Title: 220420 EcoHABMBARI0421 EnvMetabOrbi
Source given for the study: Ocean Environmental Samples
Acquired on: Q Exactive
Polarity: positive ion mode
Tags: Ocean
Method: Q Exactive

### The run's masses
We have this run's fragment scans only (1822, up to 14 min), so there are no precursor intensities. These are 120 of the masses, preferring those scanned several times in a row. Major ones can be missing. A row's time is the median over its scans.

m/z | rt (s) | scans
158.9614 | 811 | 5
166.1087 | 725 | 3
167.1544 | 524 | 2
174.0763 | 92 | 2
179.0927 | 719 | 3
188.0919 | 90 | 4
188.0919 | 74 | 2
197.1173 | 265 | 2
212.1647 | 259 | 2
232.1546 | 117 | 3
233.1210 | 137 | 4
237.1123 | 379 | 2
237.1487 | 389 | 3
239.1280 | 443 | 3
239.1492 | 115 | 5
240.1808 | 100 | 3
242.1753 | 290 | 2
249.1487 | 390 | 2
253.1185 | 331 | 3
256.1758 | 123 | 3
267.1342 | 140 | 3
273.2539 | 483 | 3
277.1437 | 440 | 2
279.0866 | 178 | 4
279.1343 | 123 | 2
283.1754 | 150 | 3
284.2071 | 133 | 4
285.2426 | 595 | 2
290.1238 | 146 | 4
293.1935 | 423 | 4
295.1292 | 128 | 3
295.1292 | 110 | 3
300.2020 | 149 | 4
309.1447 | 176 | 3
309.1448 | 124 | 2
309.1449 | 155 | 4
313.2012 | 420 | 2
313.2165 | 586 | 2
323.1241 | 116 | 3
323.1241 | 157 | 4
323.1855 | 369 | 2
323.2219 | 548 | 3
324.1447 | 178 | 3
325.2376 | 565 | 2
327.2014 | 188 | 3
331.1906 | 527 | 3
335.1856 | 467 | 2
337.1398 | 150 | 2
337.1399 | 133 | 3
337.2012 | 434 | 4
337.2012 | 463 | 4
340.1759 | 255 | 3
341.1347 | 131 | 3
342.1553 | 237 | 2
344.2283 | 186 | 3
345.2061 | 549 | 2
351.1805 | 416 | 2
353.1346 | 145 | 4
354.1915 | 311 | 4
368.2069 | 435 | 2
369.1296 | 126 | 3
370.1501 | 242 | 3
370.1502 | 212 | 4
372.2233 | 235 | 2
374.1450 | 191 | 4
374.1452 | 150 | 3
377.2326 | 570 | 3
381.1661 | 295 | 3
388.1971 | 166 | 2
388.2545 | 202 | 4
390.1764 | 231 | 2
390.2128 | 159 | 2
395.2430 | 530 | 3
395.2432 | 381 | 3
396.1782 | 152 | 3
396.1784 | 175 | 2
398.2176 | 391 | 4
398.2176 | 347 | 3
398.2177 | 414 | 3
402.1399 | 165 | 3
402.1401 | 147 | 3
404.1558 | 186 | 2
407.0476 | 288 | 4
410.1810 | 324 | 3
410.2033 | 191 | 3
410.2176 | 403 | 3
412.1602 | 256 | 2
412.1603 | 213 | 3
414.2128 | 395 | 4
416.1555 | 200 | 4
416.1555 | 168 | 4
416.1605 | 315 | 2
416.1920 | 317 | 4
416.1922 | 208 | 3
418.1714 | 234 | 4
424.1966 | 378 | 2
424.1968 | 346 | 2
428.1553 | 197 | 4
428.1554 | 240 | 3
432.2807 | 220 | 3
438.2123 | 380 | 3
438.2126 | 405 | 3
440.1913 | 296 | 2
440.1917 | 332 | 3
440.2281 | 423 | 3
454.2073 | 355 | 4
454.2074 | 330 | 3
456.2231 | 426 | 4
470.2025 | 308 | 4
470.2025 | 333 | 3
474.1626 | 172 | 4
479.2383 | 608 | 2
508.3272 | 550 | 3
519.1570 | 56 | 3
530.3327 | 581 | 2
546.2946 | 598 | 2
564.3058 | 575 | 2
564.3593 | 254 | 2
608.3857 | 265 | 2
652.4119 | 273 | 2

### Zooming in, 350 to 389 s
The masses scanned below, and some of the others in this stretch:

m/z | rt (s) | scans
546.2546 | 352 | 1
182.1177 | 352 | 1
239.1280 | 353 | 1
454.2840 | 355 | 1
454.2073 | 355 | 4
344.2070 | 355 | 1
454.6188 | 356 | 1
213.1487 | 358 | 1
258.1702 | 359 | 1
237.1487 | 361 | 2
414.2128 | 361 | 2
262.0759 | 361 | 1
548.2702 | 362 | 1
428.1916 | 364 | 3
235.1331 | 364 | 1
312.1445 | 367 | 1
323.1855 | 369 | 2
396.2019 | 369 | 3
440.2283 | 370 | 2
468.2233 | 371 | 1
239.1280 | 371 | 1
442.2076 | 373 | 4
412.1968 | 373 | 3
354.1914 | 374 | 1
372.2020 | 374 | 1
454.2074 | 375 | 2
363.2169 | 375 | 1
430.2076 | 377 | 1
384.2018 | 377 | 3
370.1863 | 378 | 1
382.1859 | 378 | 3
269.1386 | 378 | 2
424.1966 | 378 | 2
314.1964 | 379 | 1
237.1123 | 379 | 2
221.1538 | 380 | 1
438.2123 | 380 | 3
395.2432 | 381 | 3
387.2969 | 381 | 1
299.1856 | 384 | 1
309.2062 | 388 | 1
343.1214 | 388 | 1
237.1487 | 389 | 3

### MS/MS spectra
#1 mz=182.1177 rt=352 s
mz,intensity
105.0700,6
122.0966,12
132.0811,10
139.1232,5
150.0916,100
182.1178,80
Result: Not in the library, but it fragments like 5-acetyl-2,6-dimethyl-2,3-dihydro-1H-pyridin-4-one (CC(=O)C1=C(C)NC(C)CC1=O) offset by +14.0157 = +CH2. Formula C10H15NO2, [M+H]+. Reads as one more CH2 (methylated form or homolog). The link is tentative.
Annotated peaks:
182.1178 = C10H16NO2+ precursor
150.0916 = C9H12NO+ (loss of CH4O)
132.0811 = C9H10N+
122.0966 = C8H12N+ (loss of C2H4O2)
105.0700 = C8H9+ (loss of C2H7NO2)

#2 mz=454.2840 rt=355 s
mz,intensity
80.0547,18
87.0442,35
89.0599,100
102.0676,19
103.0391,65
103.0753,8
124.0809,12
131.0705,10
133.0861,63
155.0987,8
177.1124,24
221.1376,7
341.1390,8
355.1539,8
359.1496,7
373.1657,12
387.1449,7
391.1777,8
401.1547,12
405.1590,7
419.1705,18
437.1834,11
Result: By mass alone: 133.0861 C6H13O3+, 131.0705 C6H11O3+, 103.0753 C5H11O2+, 103.0391 C4H7O3+, 89.0599 C4H9O2+, 87.0442 C4H7O2+. Formula candidates: C21H44NO7S+ 0.12.

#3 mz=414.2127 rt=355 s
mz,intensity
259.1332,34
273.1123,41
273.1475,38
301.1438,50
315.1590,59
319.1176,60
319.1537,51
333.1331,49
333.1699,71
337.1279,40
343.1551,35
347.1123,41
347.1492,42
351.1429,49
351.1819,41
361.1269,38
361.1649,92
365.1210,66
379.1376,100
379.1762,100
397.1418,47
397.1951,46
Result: C20H32NO8+; most likely C20H28O8 as [M+NH4]+. No structure assigned.
Annotated peaks:
379.1762 = C20H27O7+ (loss of H2O + NH3)
361.1649 = C20H25O6+ (loss of 2 H2O + NH3)
351.1819 = C19H27O6+ (loss of CH5NO2)
347.1492 = C19H23O6+
343.1551 = C20H23O5+
337.1279 = C17H21O7+
333.1699 = C19H25O5+
333.1331 = C18H21O6+
319.1537 = C18H23O5+
319.1176 = C17H19O6+
315.1590 = C19H23O4+
301.1438 = C18H21O4+

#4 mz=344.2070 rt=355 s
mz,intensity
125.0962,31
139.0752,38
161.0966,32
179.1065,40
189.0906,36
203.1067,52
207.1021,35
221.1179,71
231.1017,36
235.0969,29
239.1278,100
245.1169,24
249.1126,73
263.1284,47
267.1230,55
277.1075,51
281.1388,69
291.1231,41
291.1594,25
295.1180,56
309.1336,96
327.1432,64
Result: C17H30NO6+; most likely C17H26O6 as [M+NH4]+. No structure assigned.
Annotated peaks:
291.1594 = C17H23O4+ (loss of 2 H2O + NH3)
281.1388 = C15H21O5+
267.1230 = C14H19O5+
263.1284 = C15H19O4+
249.1126 = C14H17O4+
245.1169 = C15H17O3+
239.1278 = C13H19O4+
231.1017 = C14H15O3+
189.0906 = C12H13O2+
179.1065 = C11H15O2+
161.0966 = C11H13O+
139.0752 = C8H11O2+
125.0962 = C8H13O+

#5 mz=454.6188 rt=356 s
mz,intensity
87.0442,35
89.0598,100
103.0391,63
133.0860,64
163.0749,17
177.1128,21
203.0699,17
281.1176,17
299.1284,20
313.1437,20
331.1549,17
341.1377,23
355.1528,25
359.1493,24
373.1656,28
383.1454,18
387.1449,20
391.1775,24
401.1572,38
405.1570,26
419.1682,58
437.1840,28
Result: By mass alone: 133.0860 C6H13O3+, 103.0391 C4H7O3+, 89.0598 C4H9O2+, 87.0442 C4H7O2+.

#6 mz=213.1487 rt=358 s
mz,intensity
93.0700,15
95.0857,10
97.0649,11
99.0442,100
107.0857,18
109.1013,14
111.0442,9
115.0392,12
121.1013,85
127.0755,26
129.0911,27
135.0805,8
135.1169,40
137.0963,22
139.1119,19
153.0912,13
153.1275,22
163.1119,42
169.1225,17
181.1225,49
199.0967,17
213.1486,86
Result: Ion formula C12H21O3+; adduct and structure open.
Annotated peaks:
213.1486 = C12H21O3+ precursor
181.1225 = C11H17O2+ (loss of CH4O)
169.1225 = C10H17O2+ (loss of C2H4O)
163.1119 = C11H15O+
153.1275 = C10H17O+ (loss of C2H4O2)
153.0912 = C9H13O2+ (loss of C3H8O)
139.1119 = C9H15O+ (loss of C3H6O2)
137.0963 = C9H13O+ (loss of C3H8O2)
135.1169 = C10H15+ (loss of C2H6O3)
135.0805 = C9H11O+
129.0911 = C7H13O2+ (loss of C5H8O)
127.0755 = C7H11O2+ (loss of C5H10O)
121.1013 = C9H13+ (loss of C3H8O3)
115.0392 = C5H7O3+ (loss of C7H14)
111.0442 = C6H7O2+
109.1013 = C8H13+
107.0857 = C8H11+
99.0442 = C5H7O2+
97.0649 = C6H9O+
95.0857 = C7H11+
93.0700 = C7H9+

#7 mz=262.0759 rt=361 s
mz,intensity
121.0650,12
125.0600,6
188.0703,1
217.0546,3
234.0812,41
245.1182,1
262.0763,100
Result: Losses from the precursor: CO to 234.0812. By mass alone: 125.0600 C7H9O2+, 121.0650 C8H9O+.

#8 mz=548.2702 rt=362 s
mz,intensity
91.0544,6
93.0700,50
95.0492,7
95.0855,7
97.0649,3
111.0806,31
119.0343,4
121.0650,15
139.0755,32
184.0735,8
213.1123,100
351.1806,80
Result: Formula candidates: C25H42NO12+ 0.89. The first would be C25H38O12 as [M+NH4]+. If C25H42NO12+: assigned product ions: 351.1806 C19H27O6+, 213.1123 C11H17O4+, 139.0755 C8H11O2+, 121.0650 C8H9O+, 111.0806 C7H11O+, 95.0855 C7H11+, 95.0492 C6H7O+, 93.0700 C7H9+, 91.0544 C7H7+.

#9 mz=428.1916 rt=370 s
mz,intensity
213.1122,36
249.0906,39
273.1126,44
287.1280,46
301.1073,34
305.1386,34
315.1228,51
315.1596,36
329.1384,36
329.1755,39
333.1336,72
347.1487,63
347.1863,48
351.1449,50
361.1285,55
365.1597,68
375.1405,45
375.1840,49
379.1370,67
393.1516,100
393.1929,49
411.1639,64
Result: C20H30NO9+; most likely C20H26O9 as [M+NH4]+. No structure assigned.
Annotated peaks:
365.1597 = C19H25O7+ (loss of CH5NO2)
361.1285 = C19H21O7+
351.1449 = C18H23O7+ (loss of C2H7NO2)
347.1487 = C19H23O6+
333.1336 = C18H21O6+
329.1384 = C19H21O5+
315.1596 = C19H23O4+
315.1228 = C18H19O5+
305.1386 = C17H21O5+
301.1073 = C17H17O5+
287.1280 = C17H19O4+
249.0906 = C17H13O2+
213.1122 = C11H17O4+

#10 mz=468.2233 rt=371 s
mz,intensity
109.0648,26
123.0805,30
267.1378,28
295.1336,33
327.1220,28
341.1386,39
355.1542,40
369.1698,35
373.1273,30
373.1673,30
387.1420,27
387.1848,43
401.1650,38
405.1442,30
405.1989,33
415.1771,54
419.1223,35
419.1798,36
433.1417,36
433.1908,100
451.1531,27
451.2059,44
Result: Ion formula C23H34NO9+; adduct and structure open.
Annotated peaks:
415.1771 = C23H27O7+ (loss of 2 H2O + NH3)
405.1989 = C18H31NO9+•
373.1273 = C20H21O7+
369.1698 = C22H25O5+
355.1542 = C21H23O5+
341.1386 = C20H21O5+
123.0805 = C8H11O+
109.0648 = C7H9O+

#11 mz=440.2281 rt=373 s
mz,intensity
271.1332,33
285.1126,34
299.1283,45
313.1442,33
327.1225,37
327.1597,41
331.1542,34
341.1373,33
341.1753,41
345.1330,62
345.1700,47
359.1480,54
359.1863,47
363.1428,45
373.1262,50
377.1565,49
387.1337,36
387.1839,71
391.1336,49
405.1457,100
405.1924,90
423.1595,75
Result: C22H34NO8+; most likely C22H30O8 as [M+NH4]+. No structure assigned.

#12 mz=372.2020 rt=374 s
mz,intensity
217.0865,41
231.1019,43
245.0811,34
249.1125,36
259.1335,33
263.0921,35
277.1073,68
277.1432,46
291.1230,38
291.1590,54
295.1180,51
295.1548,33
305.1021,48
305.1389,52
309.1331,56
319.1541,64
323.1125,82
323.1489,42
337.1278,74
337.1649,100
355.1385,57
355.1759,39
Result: C18H30NO7+; most likely C18H26O7 as [M+NH4]+. No structure assigned.
Annotated peaks:
355.1759 = C18H27O7+ (loss of NH3)
337.1649 = C18H25O6+ (loss of H2O + NH3)
323.1489 = C17H23O6+
319.1541 = C18H23O5+ (loss of 2 H2O + NH3)
309.1331 = C16H21O6+
305.1389 = C17H21O5+
295.1548 = C16H23O5+ (loss of C2H7NO2)
295.1180 = C15H19O6+
291.1590 = C17H23O4+
291.1230 = C16H19O5+
277.1432 = C16H21O4+
277.1073 = C15H17O5+
259.1335 = C16H19O3+

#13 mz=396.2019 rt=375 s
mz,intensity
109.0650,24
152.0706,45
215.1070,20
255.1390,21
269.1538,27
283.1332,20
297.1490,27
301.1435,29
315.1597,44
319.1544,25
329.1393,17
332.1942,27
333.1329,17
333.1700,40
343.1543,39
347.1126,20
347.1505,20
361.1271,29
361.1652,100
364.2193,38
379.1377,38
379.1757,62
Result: Ion formula C20H30NO7+; adduct and structure open.
Annotated peaks:
379.1757 = C20H27O7+ (loss of NH3)
361.1652 = C20H25O6+ (loss of H2O + NH3)
347.1505 = C19H23O6+
343.1543 = C20H23O5+ (loss of 2 H2O + NH3)
333.1700 = C19H25O5+ (loss of CH5NO2)
333.1329 = C18H21O6+
329.1393 = C19H21O5+
319.1544 = C18H23O5+ (loss of C2H7NO2)
315.1597 = C19H23O4+
301.1435 = C18H21O4+
297.1490 = C19H21O3+
283.1332 = C18H19O3+
269.1538 = C18H21O2+
255.1390 = C17H19O2+
215.1070 = C14H15O2+
152.0706 = C8H10NO2+
109.0650 = C7H9O+

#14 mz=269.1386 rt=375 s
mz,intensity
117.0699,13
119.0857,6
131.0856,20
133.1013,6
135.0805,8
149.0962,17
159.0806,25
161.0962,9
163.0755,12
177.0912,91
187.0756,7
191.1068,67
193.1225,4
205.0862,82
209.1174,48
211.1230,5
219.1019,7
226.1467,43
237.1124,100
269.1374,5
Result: C14H21O5+; most likely C14H20O5 as [M+H]+. No structure assigned.
Annotated peaks:
269.1374 = C14H21O5+ precursor
237.1124 = C13H17O4+ (loss of CH4O)
219.1019 = C13H15O3+
209.1174 = C12H17O3+ (loss of C2H4O2)
205.0862 = C12H13O3+
193.1225 = C12H17O2+ (loss of C2H4O3)
191.1068 = C12H15O2+ (loss of C2H6O3)
187.0756 = C12H11O2+
177.0912 = C11H13O2+ (loss of C3H8O3)
163.0755 = C10H11O2+
161.0962 = C11H13O+
159.0806 = C11H11O+
149.0962 = C10H13O+
135.0805 = C9H11O+
133.1013 = C10H13+
131.0856 = C10H11+
119.0857 = C9H11+
117.0699 = C9H9+

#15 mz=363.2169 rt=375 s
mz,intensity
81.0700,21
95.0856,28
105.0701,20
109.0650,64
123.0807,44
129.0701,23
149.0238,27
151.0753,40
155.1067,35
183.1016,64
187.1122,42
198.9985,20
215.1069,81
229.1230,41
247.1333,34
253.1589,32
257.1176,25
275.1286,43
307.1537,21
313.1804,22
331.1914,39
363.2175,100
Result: Ion formula C21H31O5+; adduct and structure open.
Annotated peaks:
363.2175 = C21H31O5+ precursor
331.1914 = C20H27O4+ (loss of CH4O)
313.1804 = C20H25O3+
307.1537 = C17H23O5+ (loss of C4H8)
275.1286 = C16H19O4+ (loss of C5H12O)
253.1589 = C18H21O+
247.1333 = C15H19O3+
229.1230 = C15H17O2+
215.1069 = C14H15O2+
187.1122 = C13H15O+
183.1016 = C10H15O3+
155.1067 = C9H15O2+
151.0753 = C9H11O2+
149.0238 = C8H5O3+
129.0701 = C10H9+
123.0807 = C8H11O+
109.0650 = C7H9O+
105.0701 = C8H9+
95.0856 = C7H11+
81.0700 = C6H9+

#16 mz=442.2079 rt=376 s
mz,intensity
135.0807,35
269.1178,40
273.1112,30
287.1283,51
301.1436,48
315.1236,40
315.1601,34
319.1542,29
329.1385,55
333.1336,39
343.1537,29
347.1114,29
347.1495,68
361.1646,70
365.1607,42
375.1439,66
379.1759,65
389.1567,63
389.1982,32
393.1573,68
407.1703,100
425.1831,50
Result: C21H32NO9+; most likely C21H28O9 as [M+NH4]+. No structure assigned.
Annotated peaks:
407.1703 = C21H27O8+ (loss of H2O + NH3)
379.1759 = C20H27O7+ (loss of CH5NO2)
375.1439 = C20H23O7+
365.1607 = C19H25O7+ (loss of C2H7NO2)
361.1646 = C20H25O6+
347.1495 = C19H23O6+
343.1537 = C20H23O5+
333.1336 = C18H21O6+
329.1385 = C19H21O5+
319.1542 = C18H23O5+
315.1601 = C19H23O4+
315.1236 = C18H19O5+
301.1436 = C18H21O4+
135.0807 = C9H11O+

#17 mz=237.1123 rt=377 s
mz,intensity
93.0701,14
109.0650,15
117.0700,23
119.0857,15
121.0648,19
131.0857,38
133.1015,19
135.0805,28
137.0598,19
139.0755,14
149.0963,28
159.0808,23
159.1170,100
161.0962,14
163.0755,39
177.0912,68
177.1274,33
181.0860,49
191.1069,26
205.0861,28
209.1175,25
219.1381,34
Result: Ion formula C13H17O4+; adduct and structure open.
Annotated peaks:
209.1175 = C12H17O3+ (loss of CO)
205.0861 = C12H13O3+ (loss of CH4O)
191.1069 = C12H15O2+ (loss of CH2O2)
181.0860 = C10H13O3+ (loss of C3H4O)
177.0912 = C11H13O2+ (loss of C2H4O2)
163.0755 = C10H11O2+ (loss of C3H6O2)
161.0962 = C11H13O+ (loss of C2H4O3)
159.1170 = C12H15+ (loss of CH2O4)
159.0808 = C11H11O+ (loss of C2H6O3)
149.0963 = C10H13O+ (loss of C3H4O3)
139.0755 = C8H11O2+ (loss of C5H6O2)
137.0598 = C8H9O2+
135.0805 = C9H11O+
133.1015 = C10H13+
131.0857 = C10H11+
121.0648 = C8H9O+
119.0857 = C9H11+
117.0700 = C9H9+
109.0650 = C7H9O+
93.0701 = C7H9+

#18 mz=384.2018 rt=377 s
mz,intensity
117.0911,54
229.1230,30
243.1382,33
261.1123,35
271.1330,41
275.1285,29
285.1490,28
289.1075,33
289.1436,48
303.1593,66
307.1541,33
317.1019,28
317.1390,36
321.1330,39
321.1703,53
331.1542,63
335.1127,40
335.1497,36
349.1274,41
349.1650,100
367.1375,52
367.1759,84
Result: C19H30NO7+; most likely C19H26O7 as [M+NH4]+. No structure assigned.
Annotated peaks:
367.1759 = C19H27O7+ (loss of NH3)
349.1650 = C19H25O6+ (loss of H2O + NH3)
335.1497 = C18H23O6+
331.1542 = C19H23O5+ (loss of 2 H2O + NH3)
321.1703 = C18H25O5+ (loss of CH5NO2)
321.1330 = C17H21O6+
317.1390 = C18H21O5+
307.1541 = C17H23O5+ (loss of C2H7NO2)
303.1593 = C18H23O4+
289.1436 = C17H21O4+
289.1075 = C16H17O5+
285.1490 = C18H21O3+
275.1285 = C16H19O4+
271.1330 = C17H19O3+
243.1382 = C16H19O2+
117.0911 = C6H13O2+

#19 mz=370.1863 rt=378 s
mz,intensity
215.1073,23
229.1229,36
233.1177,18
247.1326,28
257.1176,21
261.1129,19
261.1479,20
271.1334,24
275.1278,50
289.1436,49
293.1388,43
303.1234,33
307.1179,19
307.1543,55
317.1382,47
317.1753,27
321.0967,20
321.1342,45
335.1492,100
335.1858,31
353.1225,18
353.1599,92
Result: C18H28NO7+; most likely C18H24O7 as [M+NH4]+. No structure assigned.
Annotated peaks:
353.1599 = C18H25O7+ (loss of NH3)
335.1492 = C18H23O6+ (loss of H2O + NH3)
321.1342 = C17H21O6+
317.1382 = C18H21O5+ (loss of 2 H2O + NH3)
307.1543 = C17H23O5+ (loss of CH5NO2)
307.1179 = C16H19O6+
303.1234 = C17H19O5+
293.1388 = C16H21O5+ (loss of C2H7NO2)
289.1436 = C17H21O4+
275.1278 = C16H19O4+
271.1334 = C17H19O3+
261.1479 = C16H21O3+
261.1129 = C15H17O4+
257.1176 = C16H17O3+
247.1326 = C15H19O3+
233.1177 = C14H17O3+
229.1229 = C15H17O2+

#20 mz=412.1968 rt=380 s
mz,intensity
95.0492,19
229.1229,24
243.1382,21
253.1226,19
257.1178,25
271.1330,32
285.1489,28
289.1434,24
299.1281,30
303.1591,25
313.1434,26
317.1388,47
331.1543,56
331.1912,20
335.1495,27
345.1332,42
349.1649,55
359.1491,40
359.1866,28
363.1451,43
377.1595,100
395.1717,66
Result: C20H30NO8+; most likely C20H26O8 as [M+NH4]+. No structure assigned.
Annotated peaks:
395.1717 = C20H27O8+ (loss of NH3)
377.1595 = C20H25O7+ (loss of H2O + NH3)
363.1451 = C19H23O7+
359.1491 = C20H23O6+ (loss of 2 H2O + NH3)
349.1649 = C19H25O6+ (loss of CH5NO2)
345.1332 = C19H21O6+
335.1495 = C18H23O6+ (loss of C2H7NO2)
331.1543 = C19H23O5+
317.1388 = C18H21O5+
313.1434 = C19H21O4+
303.1591 = C18H23O4+
299.1281 = C18H19O4+
289.1434 = C17H21O4+
285.1489 = C18H21O3+
271.1330 = C17H19O3+
253.1226 = C17H17O2+
243.1382 = C16H19O2+
229.1229 = C15H17O2+
95.0492 = C6H7O+

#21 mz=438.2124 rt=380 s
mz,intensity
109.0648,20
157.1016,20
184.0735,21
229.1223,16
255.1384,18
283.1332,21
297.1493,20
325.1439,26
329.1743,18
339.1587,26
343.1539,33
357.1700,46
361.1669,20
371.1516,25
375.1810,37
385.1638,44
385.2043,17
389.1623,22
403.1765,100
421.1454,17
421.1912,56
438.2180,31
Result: C22H32NO8+; most likely C22H28O8 as [M+NH4]+. No structure assigned.
Annotated peaks:
438.2180 = C22H32NO8+ precursor
403.1765 = C22H27O7+ (loss of H2O + NH3)
385.1638 = C22H25O6+ (loss of 2 H2O + NH3)
375.1810 = C21H27O6+ (loss of CH5NO2)
357.1700 = C21H25O5+
343.1539 = C20H23O5+
339.1587 = C21H23O4+
329.1743 = C20H25O4+
325.1439 = C20H21O4+
297.1493 = C19H21O3+
255.1384 = C17H19O2+
229.1223 = C15H17O2+
157.1016 = C12H13+
109.0648 = C7H9O+

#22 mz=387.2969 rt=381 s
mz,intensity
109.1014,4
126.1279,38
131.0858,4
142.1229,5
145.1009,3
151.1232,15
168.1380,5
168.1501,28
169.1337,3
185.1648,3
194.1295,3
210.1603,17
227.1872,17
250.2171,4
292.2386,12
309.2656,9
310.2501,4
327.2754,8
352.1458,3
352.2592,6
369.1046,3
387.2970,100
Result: Formula C19H38N4O4 ([M+H]+), rings plus double bonds: 3. No structure assigned.
Annotated peaks:
387.2970 = C19H39N4O4+ precursor
352.2592 = C19H34N3O3+ (loss of H2O + NH3)
327.2754 = C17H35N4O2+ (loss of C2H4O2)
310.2501 = C17H32N3O2+ (loss of C2H7NO2)
309.2656 = C17H33N4O+ (loss of C2H6O3)
292.2386 = C17H30N3O+
250.2171 = C16H28NO+
227.1872 = C11H23N4O+
210.1603 = C11H20N3O+
194.1295 = C10H16N3O+
185.1648 = C10H21N2O+
169.1337 = C9H17N2O+
168.1501 = C9H18N3+
168.1380 = C10H18NO+
151.1232 = C9H15N2+
145.1009 = C11H13+
142.1229 = C8H16NO+
131.0858 = C10H11+
126.1279 = C8H16N+
109.1014 = C8H13+

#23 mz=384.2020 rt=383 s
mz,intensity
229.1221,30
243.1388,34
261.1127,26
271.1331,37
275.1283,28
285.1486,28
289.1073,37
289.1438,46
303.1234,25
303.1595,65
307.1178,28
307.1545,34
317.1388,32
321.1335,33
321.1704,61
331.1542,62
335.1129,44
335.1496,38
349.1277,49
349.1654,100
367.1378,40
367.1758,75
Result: C19H30NO7+; most likely C19H26O7 as [M+NH4]+. No structure assigned.
Annotated peaks:
367.1758 = C19H27O7+ (loss of NH3)
349.1654 = C19H25O6+ (loss of H2O + NH3)
335.1496 = C18H23O6+
331.1542 = C19H23O5+ (loss of 2 H2O + NH3)
321.1704 = C18H25O5+ (loss of CH5NO2)
321.1335 = C17H21O6+
317.1388 = C18H21O5+
307.1545 = C17H23O5+ (loss of C2H7NO2)
307.1178 = C16H19O6+
303.1595 = C18H23O4+
303.1234 = C17H19O5+
289.1438 = C17H21O4+
289.1073 = C16H17O5+
285.1486 = C18H21O3+
275.1283 = C16H19O4+
271.1331 = C17H19O3+
243.1388 = C16H19O2+

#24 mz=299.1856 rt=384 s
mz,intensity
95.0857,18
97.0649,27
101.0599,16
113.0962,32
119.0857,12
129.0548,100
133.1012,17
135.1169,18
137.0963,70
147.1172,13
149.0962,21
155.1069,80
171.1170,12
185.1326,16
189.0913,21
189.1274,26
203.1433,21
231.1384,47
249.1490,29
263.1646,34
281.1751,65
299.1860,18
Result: Ion formula C16H27O5+; adduct and structure open.
Annotated peaks:
299.1860 = C16H27O5+ precursor
281.1751 = C16H25O4+ (loss of H2O)
263.1646 = C16H23O3+ (loss of 2 H2O)
249.1490 = C15H21O3+
231.1384 = C15H19O2+
203.1433 = C14H19O+
189.1274 = C13H17O+
185.1326 = C14H17+
171.1170 = C13H15+
155.1069 = C9H15O2+
149.0962 = C10H13O+
147.1172 = C11H15+
137.0963 = C9H13O+
135.1169 = C10H15+
133.1012 = C10H13+
129.0548 = C6H9O3+
119.0857 = C9H11+
113.0962 = C7H13O+
101.0599 = C5H9O2+
97.0649 = C6H9O+
95.0857 = C7H11+

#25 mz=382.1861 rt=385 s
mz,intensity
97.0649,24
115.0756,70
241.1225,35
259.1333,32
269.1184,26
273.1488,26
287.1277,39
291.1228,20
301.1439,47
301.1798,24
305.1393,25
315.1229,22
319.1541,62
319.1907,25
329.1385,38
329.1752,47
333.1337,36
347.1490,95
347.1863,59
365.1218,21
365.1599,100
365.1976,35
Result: C19H28NO7+; most likely C19H24O7 as [M+NH4]+. No structure assigned.
Annotated peaks:
365.1599 = C19H25O7+ (loss of NH3)
347.1490 = C19H23O6+ (loss of H2O + NH3)
333.1337 = C18H21O6+
329.1385 = C19H21O5+ (loss of 2 H2O + NH3)
319.1541 = C18H23O5+ (loss of CH5NO2)
315.1229 = C18H19O5+
305.1393 = C17H21O5+ (loss of C2H7NO2)
301.1439 = C18H21O4+
291.1228 = C16H19O5+ (loss of C3H9NO2)
287.1277 = C17H19O4+
273.1488 = C17H21O3+
269.1184 = C17H17O3+
259.1333 = C16H19O3+
241.1225 = C16H17O2+
115.0756 = C6H11O2+
97.0649 = C6H9O+

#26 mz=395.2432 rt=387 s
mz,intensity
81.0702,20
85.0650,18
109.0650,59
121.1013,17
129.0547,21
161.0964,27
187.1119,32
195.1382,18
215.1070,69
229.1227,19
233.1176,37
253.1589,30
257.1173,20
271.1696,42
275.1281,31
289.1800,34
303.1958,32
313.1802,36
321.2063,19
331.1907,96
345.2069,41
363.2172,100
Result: C22H35O6+; most likely C22H34O6 as [M+H]+. No structure assigned.
Annotated peaks:
363.2172 = C21H31O5+ (loss of CH4O)
345.2069 = C21H29O4+
331.1907 = C20H27O4+
321.2063 = C19H29O4+ (loss of C3H6O2)
313.1802 = C20H25O3+
303.1958 = C19H27O3+ (loss of C3H8O3)
289.1800 = C18H25O3+
233.1176 = C14H17O3+
215.1070 = C14H15O2+
195.1382 = C12H19O2+
187.1119 = C13H15O+
161.0964 = C11H13O+
129.0547 = C6H9O3+
121.1013 = C9H13+
109.0650 = C7H9O+
85.0650 = C5H9O+
81.0702 = C6H9+

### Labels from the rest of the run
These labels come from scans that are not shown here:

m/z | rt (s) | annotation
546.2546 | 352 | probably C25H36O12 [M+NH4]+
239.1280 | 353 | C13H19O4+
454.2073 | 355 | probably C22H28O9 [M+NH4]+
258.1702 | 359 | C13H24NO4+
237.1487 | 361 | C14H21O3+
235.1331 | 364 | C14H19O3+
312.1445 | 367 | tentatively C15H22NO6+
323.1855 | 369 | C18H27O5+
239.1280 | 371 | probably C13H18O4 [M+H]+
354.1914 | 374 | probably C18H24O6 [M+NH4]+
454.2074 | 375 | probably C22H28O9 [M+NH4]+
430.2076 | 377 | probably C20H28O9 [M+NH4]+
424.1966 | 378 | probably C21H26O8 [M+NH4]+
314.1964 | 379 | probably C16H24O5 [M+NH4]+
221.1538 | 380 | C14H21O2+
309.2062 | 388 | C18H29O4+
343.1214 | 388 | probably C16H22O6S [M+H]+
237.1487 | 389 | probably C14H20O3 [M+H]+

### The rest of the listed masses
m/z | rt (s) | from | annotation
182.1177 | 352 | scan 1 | probably C10H15NO2 [M+H]+
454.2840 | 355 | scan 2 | no label
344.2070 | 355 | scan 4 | probably C17H26O6 [M+NH4]+
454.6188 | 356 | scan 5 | no label
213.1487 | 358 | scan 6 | C12H21O3+
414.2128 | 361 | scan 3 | probably C20H28O8 [M+NH4]+
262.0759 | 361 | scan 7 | no label
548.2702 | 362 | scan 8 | no label
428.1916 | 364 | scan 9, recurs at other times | probably C20H26O9 [M+NH4]+ (perhaps background, or a peak's tail)
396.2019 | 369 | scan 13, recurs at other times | C20H30NO7+ (perhaps background, or a peak's tail)
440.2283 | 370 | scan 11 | probably C22H30O8 [M+NH4]+
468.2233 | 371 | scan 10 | C23H34NO9+
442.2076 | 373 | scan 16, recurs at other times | probably C21H28O9 [M+NH4]+ (perhaps background, or a peak's tail)
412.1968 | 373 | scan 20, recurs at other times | probably C20H26O8 [M+NH4]+ (perhaps background, or a peak's tail)
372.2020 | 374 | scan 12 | probably C18H26O7 [M+NH4]+
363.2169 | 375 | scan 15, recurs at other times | C21H31O5+ (perhaps background, or a peak's tail)
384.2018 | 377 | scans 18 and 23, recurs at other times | probably C19H26O7 [M+NH4]+ (perhaps background, or a peak's tail)
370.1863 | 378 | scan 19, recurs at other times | probably C18H24O7 [M+NH4]+ (perhaps background, or a peak's tail)
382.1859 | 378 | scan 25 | probably C19H24O7 [M+NH4]+
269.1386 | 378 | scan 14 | probably C14H20O5 [M+H]+
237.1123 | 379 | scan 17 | C13H17O4+
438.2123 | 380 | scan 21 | probably C22H28O8 [M+NH4]+
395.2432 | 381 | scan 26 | probably C22H34O6 [M+H]+
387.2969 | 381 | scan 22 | probably C19H38N4O4 [M+H]+
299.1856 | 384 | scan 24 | C16H27O5+